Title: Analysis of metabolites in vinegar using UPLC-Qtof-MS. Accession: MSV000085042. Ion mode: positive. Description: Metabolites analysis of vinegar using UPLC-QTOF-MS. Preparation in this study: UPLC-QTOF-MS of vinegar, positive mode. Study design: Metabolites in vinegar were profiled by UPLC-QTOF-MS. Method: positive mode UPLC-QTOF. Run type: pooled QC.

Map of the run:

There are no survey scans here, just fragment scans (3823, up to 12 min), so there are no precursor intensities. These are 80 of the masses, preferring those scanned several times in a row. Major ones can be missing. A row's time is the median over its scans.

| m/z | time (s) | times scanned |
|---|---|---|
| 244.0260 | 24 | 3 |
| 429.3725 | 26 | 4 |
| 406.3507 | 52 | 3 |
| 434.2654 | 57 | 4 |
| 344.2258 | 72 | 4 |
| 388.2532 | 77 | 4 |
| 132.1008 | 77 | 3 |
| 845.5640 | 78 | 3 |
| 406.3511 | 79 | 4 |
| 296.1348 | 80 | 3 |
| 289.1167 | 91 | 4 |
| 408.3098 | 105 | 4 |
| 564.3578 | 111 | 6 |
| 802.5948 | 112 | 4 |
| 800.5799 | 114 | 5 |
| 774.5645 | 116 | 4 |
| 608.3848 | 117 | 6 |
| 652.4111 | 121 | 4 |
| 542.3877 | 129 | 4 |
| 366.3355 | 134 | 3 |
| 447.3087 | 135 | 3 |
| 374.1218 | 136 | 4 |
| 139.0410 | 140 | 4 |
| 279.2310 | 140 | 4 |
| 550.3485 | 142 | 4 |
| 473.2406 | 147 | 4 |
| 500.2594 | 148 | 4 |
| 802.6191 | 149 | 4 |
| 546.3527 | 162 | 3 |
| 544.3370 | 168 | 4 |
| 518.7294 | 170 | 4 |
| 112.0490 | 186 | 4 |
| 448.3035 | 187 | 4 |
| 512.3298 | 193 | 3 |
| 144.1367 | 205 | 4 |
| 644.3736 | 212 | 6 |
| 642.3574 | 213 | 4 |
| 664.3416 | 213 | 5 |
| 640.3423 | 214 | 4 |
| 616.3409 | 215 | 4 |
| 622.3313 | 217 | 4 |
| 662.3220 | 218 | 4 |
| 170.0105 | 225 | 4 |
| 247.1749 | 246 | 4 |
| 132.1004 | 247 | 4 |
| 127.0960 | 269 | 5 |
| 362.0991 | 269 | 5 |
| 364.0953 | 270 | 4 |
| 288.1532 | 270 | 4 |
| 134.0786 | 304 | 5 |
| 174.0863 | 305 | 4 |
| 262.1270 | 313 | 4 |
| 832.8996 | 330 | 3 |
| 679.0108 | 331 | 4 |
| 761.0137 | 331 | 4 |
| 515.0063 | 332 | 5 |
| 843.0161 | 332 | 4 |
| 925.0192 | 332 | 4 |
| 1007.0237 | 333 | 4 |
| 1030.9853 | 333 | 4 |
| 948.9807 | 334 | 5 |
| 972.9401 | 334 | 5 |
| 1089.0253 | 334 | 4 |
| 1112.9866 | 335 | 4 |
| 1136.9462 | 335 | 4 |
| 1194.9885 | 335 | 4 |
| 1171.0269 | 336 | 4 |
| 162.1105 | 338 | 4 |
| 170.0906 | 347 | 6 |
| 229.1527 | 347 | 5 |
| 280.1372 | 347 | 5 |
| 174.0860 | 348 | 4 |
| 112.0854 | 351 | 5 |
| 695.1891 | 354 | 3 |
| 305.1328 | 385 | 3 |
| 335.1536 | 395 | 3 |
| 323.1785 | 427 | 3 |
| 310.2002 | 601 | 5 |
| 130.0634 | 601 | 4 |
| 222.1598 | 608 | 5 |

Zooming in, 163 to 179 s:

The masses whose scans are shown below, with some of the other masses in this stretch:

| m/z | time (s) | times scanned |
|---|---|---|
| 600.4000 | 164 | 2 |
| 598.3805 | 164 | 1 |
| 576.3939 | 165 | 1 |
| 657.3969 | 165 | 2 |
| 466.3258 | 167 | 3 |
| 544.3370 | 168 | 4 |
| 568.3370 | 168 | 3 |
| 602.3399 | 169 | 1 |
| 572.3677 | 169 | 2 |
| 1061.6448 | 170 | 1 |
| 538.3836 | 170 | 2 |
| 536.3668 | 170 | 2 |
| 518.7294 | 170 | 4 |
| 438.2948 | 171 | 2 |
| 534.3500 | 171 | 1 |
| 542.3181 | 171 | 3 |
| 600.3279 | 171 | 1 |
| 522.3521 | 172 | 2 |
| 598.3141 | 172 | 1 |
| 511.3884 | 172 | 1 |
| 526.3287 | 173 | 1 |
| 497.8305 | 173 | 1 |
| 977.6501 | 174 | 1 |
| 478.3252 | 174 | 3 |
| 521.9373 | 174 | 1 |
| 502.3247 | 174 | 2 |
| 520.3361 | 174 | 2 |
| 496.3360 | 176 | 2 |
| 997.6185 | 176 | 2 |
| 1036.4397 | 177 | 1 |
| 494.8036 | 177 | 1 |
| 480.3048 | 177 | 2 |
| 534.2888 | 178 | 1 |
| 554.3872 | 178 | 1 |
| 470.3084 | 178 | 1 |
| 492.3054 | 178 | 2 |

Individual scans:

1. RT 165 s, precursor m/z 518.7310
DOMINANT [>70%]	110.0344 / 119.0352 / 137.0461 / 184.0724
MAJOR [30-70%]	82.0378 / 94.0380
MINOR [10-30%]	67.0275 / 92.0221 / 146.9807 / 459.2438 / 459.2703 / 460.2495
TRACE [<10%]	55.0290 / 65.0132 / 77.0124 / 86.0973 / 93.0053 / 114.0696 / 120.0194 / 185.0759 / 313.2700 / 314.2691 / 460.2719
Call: Low-mass fragments fit 86.0973 C5H12N+, 82.0378 C3H4N3+, 67.0275 C3H3N2+, 55.0290 C2H3N2+.

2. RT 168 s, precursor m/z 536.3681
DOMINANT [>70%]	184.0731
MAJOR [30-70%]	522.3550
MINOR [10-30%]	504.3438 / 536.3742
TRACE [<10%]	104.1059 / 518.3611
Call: LPC 19:1, C27H54NO7P, [M+H]+; lysophosphatidylcholine by its class-specific fragments. The chain is known only by its carbons and double bonds.
Peak formulas, by exact mass: 522.3550 C26H53NO7P+ | 504.3438 C26H51NO6P+ | 104.1059 C5H14NO+

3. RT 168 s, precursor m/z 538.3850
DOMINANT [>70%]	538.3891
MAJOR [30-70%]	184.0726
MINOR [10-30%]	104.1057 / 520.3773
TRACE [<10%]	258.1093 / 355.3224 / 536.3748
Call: [M+H]+ of LPC 19:0, C27H56NO7P (rule-based lipid annotation).
Peak formulas, by exact mass: 538.3891 precursor | 520.3773 C27H55NO6P+ | 104.1057 C5H14NO+

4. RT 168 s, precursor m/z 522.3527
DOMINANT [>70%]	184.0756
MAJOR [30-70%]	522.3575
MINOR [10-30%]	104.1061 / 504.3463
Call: The ion is C26H53NO7P+. Confidence 1.00. Likely class: Glycerophospholipids.
Peak formulas, by exact mass: 522.3575 precursor | 504.3463 C26H51NO6P+ | 184.0756 C12H10NO+ | 104.1061 C5H14NO+

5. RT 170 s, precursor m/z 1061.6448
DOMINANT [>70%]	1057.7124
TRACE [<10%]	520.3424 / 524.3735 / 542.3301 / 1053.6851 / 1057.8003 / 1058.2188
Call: The ion is C52H100N2NaO14P2+. Another ion of the same compound would help confirm this.

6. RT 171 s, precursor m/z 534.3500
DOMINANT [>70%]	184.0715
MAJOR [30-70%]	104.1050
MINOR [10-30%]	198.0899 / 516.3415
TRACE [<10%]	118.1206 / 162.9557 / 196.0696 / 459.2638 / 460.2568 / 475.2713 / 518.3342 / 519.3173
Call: Fragments are those of a lysophosphatidylcholine. Mass fits LPC 19:2, C27H52NO7P, as [M+H]+. Double-bond position and branching are not determined.
Peak formulas, by exact mass: 516.3415 C27H51NO6P+ | 184.0715 C5H15NO4P+ | 118.1206 C6H16NO+ | 104.1050 C5H14NO+

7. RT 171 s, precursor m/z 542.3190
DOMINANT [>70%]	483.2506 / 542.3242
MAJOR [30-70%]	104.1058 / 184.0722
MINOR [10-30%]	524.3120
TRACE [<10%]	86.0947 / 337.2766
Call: C26H50NNaO7P+; most likely C26H50NO7P as [M+Na]+. No structure assigned. Confidence 0.95.
Peak formulas, by exact mass: 542.3242 precursor | 524.3120 C26H48NNaO6P+ | 483.2506 C23H41NaO7P+ | 104.1058 C5H14NO+

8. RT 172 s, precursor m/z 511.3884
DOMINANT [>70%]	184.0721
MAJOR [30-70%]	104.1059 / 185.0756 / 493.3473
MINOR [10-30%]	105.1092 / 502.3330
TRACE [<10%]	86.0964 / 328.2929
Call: C25H56N2O6P+; most likely C25H52NO6P as [M+NH4]+. No structure assigned. Confidence 0.74.
Peak formulas, by exact mass: 184.0721 C5H15NO4P+ | 104.1059 C5H14NO+

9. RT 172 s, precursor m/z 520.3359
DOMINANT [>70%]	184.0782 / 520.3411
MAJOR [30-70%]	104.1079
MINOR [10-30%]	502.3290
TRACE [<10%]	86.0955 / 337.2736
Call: Appears at about the same time as scan 7, and together they fit one molecule, C26H50NO7P, as [M+Na]+ there and [M+H]+ here. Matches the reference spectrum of LPC 18:2: C26H50NO7P, ion [M+H]+. Double-bond position and branching are not determined.
Peak formulas, by exact mass: 520.3411 precursor | 502.3290 C26H49NO6P+ | 337.2736 C21H37O3+ | 104.1079 C5H14NO+ | 86.0955 C5H12N+

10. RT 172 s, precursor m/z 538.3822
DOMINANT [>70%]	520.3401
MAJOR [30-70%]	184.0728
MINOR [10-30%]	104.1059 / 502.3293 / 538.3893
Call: [M+H]+ of LPC 19:0, C27H56NO7P (rule-based lipid annotation).
Peak formulas, by exact mass: 538.3893 precursor | 104.1059 C5H14NO+

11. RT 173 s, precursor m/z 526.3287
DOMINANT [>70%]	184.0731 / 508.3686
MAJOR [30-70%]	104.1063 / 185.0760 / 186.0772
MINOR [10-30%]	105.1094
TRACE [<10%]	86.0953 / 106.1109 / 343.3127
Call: Best ion formula, uncertain: C28H49NO6P+. Another ion of the same compound would help confirm this.

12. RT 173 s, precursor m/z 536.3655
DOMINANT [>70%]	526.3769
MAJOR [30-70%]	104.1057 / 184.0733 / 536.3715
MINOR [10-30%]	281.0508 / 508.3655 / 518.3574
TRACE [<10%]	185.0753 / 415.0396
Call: Fragments are those of a lysophosphatidylcholine. Mass fits LPC 19:1, C27H54NO7P, as [M+H]+. The chain is known only by its carbons and double bonds.
Peak formulas, by exact mass: 536.3715 precursor | 518.3574 C27H53NO6P+ | 104.1057 C5H14NO+

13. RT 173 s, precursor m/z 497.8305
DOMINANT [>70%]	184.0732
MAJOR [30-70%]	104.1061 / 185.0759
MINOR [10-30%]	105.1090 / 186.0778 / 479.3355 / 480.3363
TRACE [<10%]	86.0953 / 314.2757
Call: Low-mass fragments fit 104.1061 C5H14NO+, 86.0953 C5H12N+.

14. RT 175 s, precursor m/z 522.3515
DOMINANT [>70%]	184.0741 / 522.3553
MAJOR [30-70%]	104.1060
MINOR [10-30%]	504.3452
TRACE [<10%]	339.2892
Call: Fragments are those of a lysophosphatidylcholine. Mass fits LPC 18:1, C26H52NO7P, as [M+H]+.
Peak formulas, by exact mass: 522.3553 precursor | 504.3452 C26H51NO6P+ | 104.1060 C5H14NO+

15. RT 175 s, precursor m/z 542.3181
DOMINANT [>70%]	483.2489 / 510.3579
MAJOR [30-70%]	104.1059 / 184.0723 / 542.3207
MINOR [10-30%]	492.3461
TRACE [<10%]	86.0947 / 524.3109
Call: Elutes with scan 9, and the two masses fit one molecule, C26H50NO7P, as [M+H]+ there and [M+Na]+ here. Likely the lipid LPC 18:2 (C26H50NO7P, [M+Na]+). Another ion of the same compound would help confirm this. Confidence 0.78.
Peak formulas, by exact mass: 542.3207 precursor | 483.2489 C23H41NaO7P+ | 104.1059 C5H14NO+ | 86.0947 C5H12N+

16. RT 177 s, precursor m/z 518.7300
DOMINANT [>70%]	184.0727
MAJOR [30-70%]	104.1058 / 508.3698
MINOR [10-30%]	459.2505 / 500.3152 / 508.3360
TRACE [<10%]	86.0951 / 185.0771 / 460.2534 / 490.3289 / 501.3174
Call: Low-mass fragments fit 104.1058 C5H14NO+, 86.0951 C5H12N+.

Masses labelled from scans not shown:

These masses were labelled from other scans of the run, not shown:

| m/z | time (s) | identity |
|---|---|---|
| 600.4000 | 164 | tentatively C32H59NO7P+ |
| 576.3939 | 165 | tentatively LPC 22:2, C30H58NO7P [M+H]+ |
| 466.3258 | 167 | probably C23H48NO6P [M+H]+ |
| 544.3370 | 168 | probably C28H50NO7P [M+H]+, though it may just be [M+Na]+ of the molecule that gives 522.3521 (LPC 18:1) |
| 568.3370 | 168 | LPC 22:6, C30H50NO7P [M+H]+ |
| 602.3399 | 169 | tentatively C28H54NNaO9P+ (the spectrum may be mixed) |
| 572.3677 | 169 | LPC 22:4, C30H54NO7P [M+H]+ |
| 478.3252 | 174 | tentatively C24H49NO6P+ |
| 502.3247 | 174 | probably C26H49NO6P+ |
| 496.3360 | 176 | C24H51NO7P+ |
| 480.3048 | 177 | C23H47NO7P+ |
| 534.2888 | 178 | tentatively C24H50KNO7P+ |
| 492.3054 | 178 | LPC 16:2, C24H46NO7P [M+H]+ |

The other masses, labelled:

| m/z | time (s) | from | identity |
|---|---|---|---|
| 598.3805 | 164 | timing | probably [M+Na]+ of the molecule that gives 576.3939 (tentatively LPC 22:2) |
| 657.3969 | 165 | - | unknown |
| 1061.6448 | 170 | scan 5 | probably C52H100N2NaO14P2+ |
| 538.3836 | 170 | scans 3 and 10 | LPC 19:0, C27H56NO7P [M+H]+ |
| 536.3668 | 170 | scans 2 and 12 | LPC 19:1, C27H54NO7P [M+H]+ |
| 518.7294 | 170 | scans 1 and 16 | unknown |
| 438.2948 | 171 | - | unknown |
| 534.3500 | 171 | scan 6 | LPC 19:2, C27H52NO7P [M+H]+ |
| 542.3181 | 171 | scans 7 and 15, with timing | probably [M+Na]+ of the molecule that gives 520.3361 (putatively LPC 18:2) |
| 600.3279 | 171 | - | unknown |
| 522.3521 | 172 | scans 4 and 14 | LPC 18:1, C26H52NO7P [M+H]+ |
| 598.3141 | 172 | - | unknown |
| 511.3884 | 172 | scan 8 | probably C25H52NO6P [M+NH4]+ |
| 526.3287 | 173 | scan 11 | tentatively C28H49NO6P+ |
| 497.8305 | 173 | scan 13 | unknown |
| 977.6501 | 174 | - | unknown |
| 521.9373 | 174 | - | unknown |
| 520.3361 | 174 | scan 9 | putatively LPC 18:2, C26H50NO7P [M+H]+ |
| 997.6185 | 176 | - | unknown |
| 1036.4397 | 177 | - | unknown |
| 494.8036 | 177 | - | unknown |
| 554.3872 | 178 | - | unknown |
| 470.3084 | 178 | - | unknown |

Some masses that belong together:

- At 165 s, 2 masses probably come from one molecule, tentatively LPC 22:2 (C30H58NO7P): 576.3939 [M+H]+ and 598.3805 [M+Na]+.
- At 174 s, 2 masses probably come from one molecule, putatively LPC 18:2 (C26H50NO7P): 520.3361 [M+H]+ and 542.3181 [M+Na]+.